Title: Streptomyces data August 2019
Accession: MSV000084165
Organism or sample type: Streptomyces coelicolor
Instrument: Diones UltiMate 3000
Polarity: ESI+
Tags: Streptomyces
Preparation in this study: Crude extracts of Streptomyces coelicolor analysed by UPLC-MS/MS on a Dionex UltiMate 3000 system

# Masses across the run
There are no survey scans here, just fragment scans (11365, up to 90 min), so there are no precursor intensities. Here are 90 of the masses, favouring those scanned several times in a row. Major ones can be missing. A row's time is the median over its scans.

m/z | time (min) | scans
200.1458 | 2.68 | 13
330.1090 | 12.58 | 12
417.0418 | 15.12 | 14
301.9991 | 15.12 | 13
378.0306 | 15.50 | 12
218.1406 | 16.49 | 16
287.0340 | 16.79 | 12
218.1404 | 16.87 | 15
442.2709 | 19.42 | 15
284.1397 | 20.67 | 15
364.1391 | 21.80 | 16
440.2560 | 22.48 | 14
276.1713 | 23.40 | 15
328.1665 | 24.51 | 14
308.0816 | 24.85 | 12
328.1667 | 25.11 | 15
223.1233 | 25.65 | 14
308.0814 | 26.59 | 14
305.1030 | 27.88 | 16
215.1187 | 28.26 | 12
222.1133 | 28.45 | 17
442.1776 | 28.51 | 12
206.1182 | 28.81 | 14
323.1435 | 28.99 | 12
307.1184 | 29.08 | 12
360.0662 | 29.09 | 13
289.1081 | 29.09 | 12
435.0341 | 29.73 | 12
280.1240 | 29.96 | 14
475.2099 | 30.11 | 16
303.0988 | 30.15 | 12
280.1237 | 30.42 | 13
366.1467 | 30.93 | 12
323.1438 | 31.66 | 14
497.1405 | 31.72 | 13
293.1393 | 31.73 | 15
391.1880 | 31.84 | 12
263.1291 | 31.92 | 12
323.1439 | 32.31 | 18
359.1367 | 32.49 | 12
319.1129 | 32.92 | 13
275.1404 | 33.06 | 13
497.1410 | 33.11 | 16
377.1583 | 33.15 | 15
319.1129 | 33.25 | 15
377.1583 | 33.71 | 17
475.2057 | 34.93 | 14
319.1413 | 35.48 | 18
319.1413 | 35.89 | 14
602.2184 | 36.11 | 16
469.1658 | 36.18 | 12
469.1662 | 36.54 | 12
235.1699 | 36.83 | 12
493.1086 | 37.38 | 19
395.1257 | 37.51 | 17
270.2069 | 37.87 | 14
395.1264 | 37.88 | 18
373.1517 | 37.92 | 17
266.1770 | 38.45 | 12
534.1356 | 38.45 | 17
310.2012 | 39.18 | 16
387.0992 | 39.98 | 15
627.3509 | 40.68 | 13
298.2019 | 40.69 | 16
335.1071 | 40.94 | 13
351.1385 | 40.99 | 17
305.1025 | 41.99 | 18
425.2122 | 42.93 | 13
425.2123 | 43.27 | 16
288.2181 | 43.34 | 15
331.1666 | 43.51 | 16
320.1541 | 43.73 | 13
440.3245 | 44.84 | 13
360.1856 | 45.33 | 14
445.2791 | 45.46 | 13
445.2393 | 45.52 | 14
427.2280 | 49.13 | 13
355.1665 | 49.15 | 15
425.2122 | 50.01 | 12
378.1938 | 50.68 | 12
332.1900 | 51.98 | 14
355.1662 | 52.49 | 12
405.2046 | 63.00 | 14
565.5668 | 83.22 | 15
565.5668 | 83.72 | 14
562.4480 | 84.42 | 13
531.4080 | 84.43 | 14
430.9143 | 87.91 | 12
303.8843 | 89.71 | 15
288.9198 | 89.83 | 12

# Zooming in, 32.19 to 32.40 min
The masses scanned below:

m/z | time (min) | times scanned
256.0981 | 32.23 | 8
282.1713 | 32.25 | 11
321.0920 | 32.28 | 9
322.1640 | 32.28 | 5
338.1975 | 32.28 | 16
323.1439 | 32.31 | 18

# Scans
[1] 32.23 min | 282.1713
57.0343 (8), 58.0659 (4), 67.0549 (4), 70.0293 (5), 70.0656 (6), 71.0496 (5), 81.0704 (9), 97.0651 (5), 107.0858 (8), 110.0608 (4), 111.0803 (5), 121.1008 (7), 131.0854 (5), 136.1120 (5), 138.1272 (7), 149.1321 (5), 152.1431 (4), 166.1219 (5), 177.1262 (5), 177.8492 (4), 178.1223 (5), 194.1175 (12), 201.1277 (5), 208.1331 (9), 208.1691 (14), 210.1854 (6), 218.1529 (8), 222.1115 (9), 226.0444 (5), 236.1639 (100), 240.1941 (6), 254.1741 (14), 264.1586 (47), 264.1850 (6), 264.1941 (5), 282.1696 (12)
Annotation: Ion C15H24NO4+, likely [M+H]+ of C15H23NO4; structure open. Estimated probability 0.95.
Annotated peaks:
- 57.0343 = C3H5O+
- 58.0659 = C3H8N+
- 67.0549 = C5H7+
- 70.0293 = C3H4NO+
- 70.0656 = C4H8N+
- 71.0496 = C4H7O+
- 81.0704 = C6H9+
- 97.0651 = C6H9O+
- 107.0858 = C8H11+
- 110.0608 = C6H8NO+
- 111.0803 = C7H11O+
- 121.1008 = C9H13+
- 131.0854 = C10H11+
- 136.1120 = C9H14N+
- 138.1272 = C9H16N+
- 149.1321 = C11H17+
- 152.1431 = C10H18N+
- 166.1219 = C10H16NO+
- 177.1262 = C12H17O+
- 178.1223 = C11H16NO+
- 194.1175 = C11H16NO2+
- 201.1277 = C14H17O+
- 208.1331 = C12H18NO2+
- 208.1691 = C13H22NO+
- 210.1854 = C13H24NO+
- 218.1529 = C14H20NO+
- 222.1115 = C12H16NO3+
- 236.1639 = C14H22NO2+
- 254.1741 = C14H24NO3+
- 264.1586 = C15H22NO3+
- 282.1696 = C15H24NO4+ (precursor)
Structure candidates for C15H23NO4 [M+H]+, most likely first:
- Cycloheximide, CC1CC(C)C(=O)C(C(O)CC2CC(=O)NC(=O)C2)C1 (18%)
- 11-azaartemisinin, CC1CCC2C(C)C(O)=NC3OC4(C)CCC1C32OO4 (11%)
- CC1CCC2CC(=O)N(C)C3OC4(C)CCC1C23OO4 (9%)
- none of these (62%)

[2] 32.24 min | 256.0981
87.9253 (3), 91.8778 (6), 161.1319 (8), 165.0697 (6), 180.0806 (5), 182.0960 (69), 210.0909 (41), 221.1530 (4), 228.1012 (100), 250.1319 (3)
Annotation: Ion C15H14NO3+, likely [M+H]+ of C15H13NO3; structure open. Estimated probability 0.80.
Annotated peaks:
- 165.0697 = C13H9+
- 180.0806 = C13H10N+
- 182.0960 = C13H12N+
- 210.0909 = C14H12NO+
- 228.1012 = C14H14NO2+
Structure candidates for C15H13NO3 [M+H]+, most likely first:
- O=Cc1ccc2n1C(Cc1ccccc1)C(=O)OC2 (31%)
- none of these (69%)

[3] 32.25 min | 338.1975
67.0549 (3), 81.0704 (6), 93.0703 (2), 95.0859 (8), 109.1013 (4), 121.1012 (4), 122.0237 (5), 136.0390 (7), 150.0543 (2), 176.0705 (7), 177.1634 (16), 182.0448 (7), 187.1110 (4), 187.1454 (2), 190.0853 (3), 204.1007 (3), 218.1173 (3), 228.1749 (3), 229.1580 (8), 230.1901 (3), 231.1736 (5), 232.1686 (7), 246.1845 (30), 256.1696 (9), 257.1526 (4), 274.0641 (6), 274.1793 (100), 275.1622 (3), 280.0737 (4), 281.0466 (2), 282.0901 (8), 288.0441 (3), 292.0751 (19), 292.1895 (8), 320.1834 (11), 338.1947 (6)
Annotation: Ion C18H28NO5+, likely [M+H]+ of C18H27NO5; structure open. Estimated probability 0.76.
Annotated peaks:
- 81.0704 = C6H9+
- 95.0859 = C7H11+
- 109.1013 = C8H13+
- 122.0237 = C6H4NO2+
- 136.0390 = C7H6NO2+
- 176.0705 = C10H10NO2+
- 177.1634 = C13H21+
- 182.0448 = C8H8NO4+
- 187.1110 = C13H15O+
- 229.1580 = C16H21O+
- 231.1736 = C16H23O+
- 232.1686 = C15H22NO+
- 246.1845 = C16H24NO+
- 256.1696 = C17H22NO+
- 257.1526 = C17H21O2+
- 274.1793 = C17H24NO2+
- 292.1895 = C17H26NO3+
- 320.1834 = C18H26NO4+
- 338.1947 = C18H28NO5+ (precursor)

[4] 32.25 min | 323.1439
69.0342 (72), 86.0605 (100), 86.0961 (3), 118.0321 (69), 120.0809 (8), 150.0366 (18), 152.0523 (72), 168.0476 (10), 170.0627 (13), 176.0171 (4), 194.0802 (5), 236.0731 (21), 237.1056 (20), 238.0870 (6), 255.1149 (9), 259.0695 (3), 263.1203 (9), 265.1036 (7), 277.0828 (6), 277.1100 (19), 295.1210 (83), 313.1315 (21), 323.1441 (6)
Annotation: Best ion formula, uncertain: C16H23N2O3S+. Estimated probability 0.85.
Annotated peaks:
- 69.0342 = C4H5O+
- 86.0605 = C4H8NO+
- 118.0321 = C4H8NOS+
- 120.0809 = C8H10N+
- 150.0366 = C8H8NS+
- 152.0523 = C8H10NS+
- 168.0476 = C8H10NOS+
- 170.0627 = C8H12NOS+
- 176.0171 = C9H6NOS+
- 194.0802 = C10H12NO3+
- 236.0731 = C12H14NO2S+
- 237.1056 = C12H17N2OS+
- 263.1203 = C14H19N2OS+
- 323.1441 = C16H23N2O3S+ (precursor)

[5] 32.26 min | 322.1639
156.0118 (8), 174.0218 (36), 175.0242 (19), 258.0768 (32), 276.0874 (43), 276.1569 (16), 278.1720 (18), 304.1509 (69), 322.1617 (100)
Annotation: Precursor loses H2O to 304.1509, CO2 to 278.1720, CH2O2 to 276.1569.

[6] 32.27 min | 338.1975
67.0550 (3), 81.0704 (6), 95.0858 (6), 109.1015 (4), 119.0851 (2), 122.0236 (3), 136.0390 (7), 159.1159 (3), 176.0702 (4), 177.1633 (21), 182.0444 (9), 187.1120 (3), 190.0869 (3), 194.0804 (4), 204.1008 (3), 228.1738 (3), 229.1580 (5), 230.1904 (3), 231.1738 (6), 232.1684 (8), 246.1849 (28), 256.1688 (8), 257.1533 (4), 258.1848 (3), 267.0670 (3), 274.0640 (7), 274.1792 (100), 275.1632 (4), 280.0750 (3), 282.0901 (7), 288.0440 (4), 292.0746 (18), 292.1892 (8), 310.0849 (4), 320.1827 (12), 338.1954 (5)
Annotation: Ion C18H28NO5+, likely [M+H]+ of C18H27NO5; structure open. Estimated probability 0.75.
Annotated peaks:
- 81.0704 = C6H9+
- 95.0858 = C7H11+
- 109.1015 = C8H13+
- 136.0390 = C7H6NO2+
- 176.0702 = C10H10NO2+
- 177.1633 = C13H21+
- 182.0444 = C8H8NO4+
- 229.1580 = C16H21O+
- 231.1738 = C16H23O+
- 232.1684 = C15H22NO+
- 246.1849 = C16H24NO+
- 256.1688 = C17H22NO+
- 257.1533 = C17H21O2+
- 274.1792 = C17H24NO2+
- 292.1892 = C17H26NO3+
- 320.1827 = C18H26NO4+
- 338.1954 = C18H28NO5+ (precursor)

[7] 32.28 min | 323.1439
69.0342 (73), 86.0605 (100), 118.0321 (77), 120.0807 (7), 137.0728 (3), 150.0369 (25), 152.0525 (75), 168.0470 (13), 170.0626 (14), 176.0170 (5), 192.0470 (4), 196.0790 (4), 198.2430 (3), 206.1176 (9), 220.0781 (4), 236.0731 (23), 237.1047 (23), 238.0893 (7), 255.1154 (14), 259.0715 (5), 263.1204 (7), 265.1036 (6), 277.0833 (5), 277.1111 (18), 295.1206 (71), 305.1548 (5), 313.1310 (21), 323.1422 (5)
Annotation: Best ion formula, uncertain: C16H23N2O3S+. Estimated probability 0.85.
Annotated peaks:
- 69.0342 = C4H5O+
- 86.0605 = C4H8NO+
- 118.0321 = C4H8NOS+
- 120.0807 = C8H10N+
- 150.0369 = C8H8NS+
- 152.0525 = C8H10NS+
- 168.0470 = C8H10NOS+
- 170.0626 = C8H12NOS+
- 176.0170 = C9H6NOS+
- 196.0790 = C10H14NOS+
- 206.1176 = C12H16NO2+
- 220.0781 = C12H14NOS+
- 236.0731 = C12H14NO2S+
- 237.1047 = C12H17N2OS+
- 238.0893 = C12H16NO2S+
- 255.1154 = C12H19N2O2S+
- 263.1204 = C14H19N2OS+
- 323.1422 = C16H23N2O3S+ (precursor)

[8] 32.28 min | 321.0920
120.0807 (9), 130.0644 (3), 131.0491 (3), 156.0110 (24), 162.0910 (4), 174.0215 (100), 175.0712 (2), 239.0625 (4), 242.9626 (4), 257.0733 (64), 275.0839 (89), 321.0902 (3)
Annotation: Ion C15H17N2O4S+, likely [M+H]+ of C15H16N2O4S; structure open. Estimated probability 0.96. Class: Carboxylic acids and derivatives.
Annotated peaks:
- 120.0807 = C8H10N+
- 156.0110 = C6H6NO2S+
- 174.0215 = C6H8NO3S+
- 257.0733 = C14H13N2OS+
- 275.0839 = C14H15N2O2S+
- 321.0902 = C15H17N2O4S+ (precursor)
Structure candidates for C15H16N2O4S [M+H]+, most likely first:
- CC(O)c1nc(C(=O)NC(Cc2ccccc2)C(=O)O)cs1 (in silico) (19%)
- none of these (81%)

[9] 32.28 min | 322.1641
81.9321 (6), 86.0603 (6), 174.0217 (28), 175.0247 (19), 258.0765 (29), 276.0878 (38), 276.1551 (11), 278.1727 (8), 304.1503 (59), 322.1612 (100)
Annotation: Precursor loses H2O to 304.1503, CO2 to 278.1727. Small ions: 86.0603 C4H8NO+.

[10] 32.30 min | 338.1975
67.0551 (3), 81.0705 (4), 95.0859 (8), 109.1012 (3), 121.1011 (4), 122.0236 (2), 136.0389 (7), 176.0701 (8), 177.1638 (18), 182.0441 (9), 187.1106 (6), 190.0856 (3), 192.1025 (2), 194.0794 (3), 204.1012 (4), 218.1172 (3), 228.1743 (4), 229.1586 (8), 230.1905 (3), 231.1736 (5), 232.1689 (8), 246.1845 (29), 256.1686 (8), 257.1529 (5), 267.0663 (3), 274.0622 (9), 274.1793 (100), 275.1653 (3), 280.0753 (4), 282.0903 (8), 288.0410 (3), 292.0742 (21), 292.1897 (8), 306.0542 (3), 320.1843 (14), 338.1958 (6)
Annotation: Ion C18H28NO5+, likely [M+H]+ of C18H27NO5; structure open. Estimated probability 0.75.
Annotated peaks:
- 95.0859 = C7H11+
- 136.0389 = C7H6NO2+
- 176.0701 = C10H10NO2+
- 177.1638 = C13H21+
- 182.0441 = C8H8NO4+
- 187.1106 = C13H15O+
- 229.1586 = C16H21O+
- 231.1736 = C16H23O+
- 232.1689 = C15H22NO+
- 246.1845 = C16H24NO+
- 256.1686 = C17H22NO+
- 257.1529 = C17H21O2+
- 274.1793 = C17H24NO2+
- 292.1897 = C17H26NO3+
- 320.1843 = C18H26NO4+
- 338.1958 = C18H28NO5+ (precursor)

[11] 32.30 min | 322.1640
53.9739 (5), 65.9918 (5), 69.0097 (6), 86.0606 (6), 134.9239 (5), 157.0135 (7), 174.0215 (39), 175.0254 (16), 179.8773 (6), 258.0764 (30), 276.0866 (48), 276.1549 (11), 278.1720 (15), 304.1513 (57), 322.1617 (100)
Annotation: Precursor loses H2O to 304.1513, CO2 to 278.1720. Small ions: 86.0606 C4H8NO+, 69.0097 C2HN2O+.

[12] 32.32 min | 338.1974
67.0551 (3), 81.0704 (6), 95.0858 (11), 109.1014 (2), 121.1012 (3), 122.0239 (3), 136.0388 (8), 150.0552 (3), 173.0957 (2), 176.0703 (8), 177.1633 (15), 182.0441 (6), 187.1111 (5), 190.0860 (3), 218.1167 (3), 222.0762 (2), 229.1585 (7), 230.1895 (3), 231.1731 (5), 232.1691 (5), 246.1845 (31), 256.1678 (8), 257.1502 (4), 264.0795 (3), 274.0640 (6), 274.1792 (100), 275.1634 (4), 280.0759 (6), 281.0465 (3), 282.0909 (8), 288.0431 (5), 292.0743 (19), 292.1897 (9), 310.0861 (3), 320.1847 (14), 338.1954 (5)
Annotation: Ion C18H28NO5+, likely [M+H]+ of C18H27NO5; structure open. Estimated probability 0.75.
Annotated peaks:
- 81.0704 = C6H9+
- 95.0858 = C7H11+
- 136.0388 = C7H6NO2+
- 176.0703 = C10H10NO2+
- 177.1633 = C13H21+
- 182.0441 = C8H8NO4+
- 187.1111 = C13H15O+
- 229.1585 = C16H21O+
- 231.1731 = C16H23O+
- 232.1691 = C15H22NO+
- 246.1845 = C16H24NO+
- 256.1678 = C17H22NO+
- 274.1792 = C17H24NO2+
- 275.1634 = C17H23O3+
- 292.1897 = C17H26NO3+
- 320.1847 = C18H26NO4+
- 338.1954 = C18H28NO5+ (precursor)

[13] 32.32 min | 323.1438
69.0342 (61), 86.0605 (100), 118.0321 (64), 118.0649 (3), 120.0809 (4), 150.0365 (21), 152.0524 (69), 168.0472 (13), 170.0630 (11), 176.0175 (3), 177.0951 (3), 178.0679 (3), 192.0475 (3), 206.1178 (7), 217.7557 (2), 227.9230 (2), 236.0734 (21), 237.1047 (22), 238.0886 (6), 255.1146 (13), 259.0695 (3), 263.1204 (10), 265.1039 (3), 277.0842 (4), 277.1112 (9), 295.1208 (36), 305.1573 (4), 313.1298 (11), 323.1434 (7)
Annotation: Best ion formula, uncertain: C16H23N2O3S+. Estimated probability 0.85.
Annotated peaks:
- 69.0342 = C4H5O+
- 86.0605 = C4H8NO+
- 118.0321 = C4H8NOS+
- 120.0809 = C8H10N+
- 150.0365 = C8H8NS+
- 152.0524 = C8H10NS+
- 168.0472 = C8H10NOS+
- 170.0630 = C8H12NOS+
- 206.1178 = C12H16NO2+
- 236.0734 = C12H14NO2S+
- 237.1047 = C12H17N2OS+
- 238.0886 = C12H16NO2S+
- 263.1204 = C14H19N2OS+
- 323.1434 = C16H23N2O3S+ (precursor)

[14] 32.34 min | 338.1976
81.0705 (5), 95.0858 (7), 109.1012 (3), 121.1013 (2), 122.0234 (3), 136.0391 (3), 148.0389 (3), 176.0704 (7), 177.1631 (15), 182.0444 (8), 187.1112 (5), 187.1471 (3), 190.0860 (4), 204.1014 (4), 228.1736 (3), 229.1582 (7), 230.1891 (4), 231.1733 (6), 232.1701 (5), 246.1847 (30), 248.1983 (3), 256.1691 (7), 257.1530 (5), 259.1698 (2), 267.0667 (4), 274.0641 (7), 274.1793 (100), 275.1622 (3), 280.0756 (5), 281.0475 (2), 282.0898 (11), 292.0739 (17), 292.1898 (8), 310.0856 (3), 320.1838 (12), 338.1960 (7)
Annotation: Ion C18H28NO5+, likely [M+H]+ of C18H27NO5; structure open. Estimated probability 0.75.
Annotated peaks:
- 81.0705 = C6H9+
- 95.0858 = C7H11+
- 176.0704 = C10H10NO2+
- 177.1631 = C13H21+
- 182.0444 = C8H8NO4+
- 187.1112 = C13H15O+
- 229.1582 = C16H21O+
- 231.1733 = C16H23O+
- 232.1701 = C15H22NO+
- 246.1847 = C16H24NO+
- 256.1691 = C17H22NO+
- 257.1530 = C17H21O2+
- 274.1793 = C17H24NO2+
- 292.1898 = C17H26NO3+
- 320.1838 = C18H26NO4+
- 338.1960 = C18H28NO5+ (precursor)

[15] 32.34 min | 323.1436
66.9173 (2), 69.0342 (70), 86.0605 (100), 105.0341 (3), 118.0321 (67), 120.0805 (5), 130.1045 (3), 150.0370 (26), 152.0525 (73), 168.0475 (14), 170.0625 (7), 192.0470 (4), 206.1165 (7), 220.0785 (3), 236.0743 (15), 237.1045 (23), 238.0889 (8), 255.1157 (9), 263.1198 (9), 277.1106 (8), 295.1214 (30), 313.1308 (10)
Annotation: Best ion formula, uncertain: C16H23N2O3S+. Estimated probability 0.85.
Annotated peaks:
- 69.0342 = C4H5O+
- 86.0605 = C4H8NO+
- 118.0321 = C4H8NOS+
- 120.0805 = C8H10N+
- 150.0370 = C8H8NS+
- 152.0525 = C8H10NS+
- 168.0475 = C8H10NOS+
- 170.0625 = C8H12NOS+
- 206.1165 = C12H16NO2+
- 236.0743 = C12H14NO2S+
- 237.1045 = C12H17N2OS+
- 238.0889 = C12H16NO2S+
- 255.1157 = C12H19N2O2S+
- 263.1198 = C14H19N2OS+

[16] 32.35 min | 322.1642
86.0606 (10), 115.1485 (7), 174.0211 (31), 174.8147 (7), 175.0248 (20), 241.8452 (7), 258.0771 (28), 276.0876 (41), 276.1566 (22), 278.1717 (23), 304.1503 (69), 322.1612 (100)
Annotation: Precursor loses H2O to 304.1503, CO2 to 278.1717, CH2O2 to 276.1566. Small ions: 115.1485 C8H19+, 86.0606 C4H8NO+.

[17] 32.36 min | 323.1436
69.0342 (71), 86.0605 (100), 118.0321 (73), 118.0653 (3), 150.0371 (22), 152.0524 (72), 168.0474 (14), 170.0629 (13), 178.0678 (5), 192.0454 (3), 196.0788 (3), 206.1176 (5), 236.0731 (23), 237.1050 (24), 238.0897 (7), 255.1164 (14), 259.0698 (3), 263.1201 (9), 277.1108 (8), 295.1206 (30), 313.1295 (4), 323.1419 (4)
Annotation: Best ion formula, uncertain: C16H23N2O3S+. Estimated probability 0.85.
Annotated peaks:
- 69.0342 = C4H5O+
- 86.0605 = C4H8NO+
- 118.0321 = C4H8NOS+
- 150.0371 = C8H8NS+
- 152.0524 = C8H10NS+
- 168.0474 = C8H10NOS+
- 170.0629 = C8H12NOS+
- 178.0678 = C10H12NS+
- 206.1176 = C12H16NO2+
- 236.0731 = C12H14NO2S+
- 237.1050 = C12H17N2OS+
- 238.0897 = C12H16NO2S+
- 255.1164 = C12H19N2O2S+
- 263.1201 = C14H19N2OS+
- 323.1419 = C16H23N2O3S+ (precursor)

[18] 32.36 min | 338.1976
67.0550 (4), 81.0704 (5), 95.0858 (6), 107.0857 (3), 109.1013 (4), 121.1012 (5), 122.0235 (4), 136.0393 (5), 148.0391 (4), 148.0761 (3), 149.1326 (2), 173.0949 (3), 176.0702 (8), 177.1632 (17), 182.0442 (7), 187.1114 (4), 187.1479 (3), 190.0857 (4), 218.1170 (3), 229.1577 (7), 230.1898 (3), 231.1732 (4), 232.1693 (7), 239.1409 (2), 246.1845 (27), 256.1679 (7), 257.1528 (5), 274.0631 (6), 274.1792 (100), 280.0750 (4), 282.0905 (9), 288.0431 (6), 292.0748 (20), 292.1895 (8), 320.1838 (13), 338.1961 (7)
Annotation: Ion C18H28NO5+, likely [M+H]+ of C18H27NO5; structure open. Estimated probability 0.75.
Annotated peaks:
- 67.0550 = C5H7+
- 81.0704 = C6H9+
- 95.0858 = C7H11+
- 109.1013 = C8H13+
- 121.1012 = C9H13+
- 136.0393 = C7H6NO2+
- 148.0391 = C8H6NO2+
- 176.0702 = C10H10NO2+
- 177.1632 = C13H21+
- 182.0442 = C8H8NO4+
- 187.1114 = C13H15O+
- 229.1577 = C16H21O+
- 232.1693 = C15H22NO+
- 246.1845 = C16H24NO+
- 256.1679 = C17H22NO+
- 257.1528 = C17H21O2+
- 274.1792 = C17H24NO2+
- 292.1895 = C17H26NO3+
- 320.1838 = C18H26NO4+
- 338.1961 = C18H28NO5+ (precursor)

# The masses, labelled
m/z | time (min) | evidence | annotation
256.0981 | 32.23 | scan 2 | probably C15H13NO3 [M+H]+
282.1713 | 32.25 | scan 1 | probably C15H23NO4 [M+H]+
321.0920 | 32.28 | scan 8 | probably C15H16N2O4S [M+H]+
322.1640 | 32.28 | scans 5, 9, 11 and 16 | unknown
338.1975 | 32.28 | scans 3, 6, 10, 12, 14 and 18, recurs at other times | probably C18H27NO5 [M+H]+ (perhaps background, or a peak's tail)
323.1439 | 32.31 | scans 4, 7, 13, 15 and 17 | tentatively C16H23N2O3S+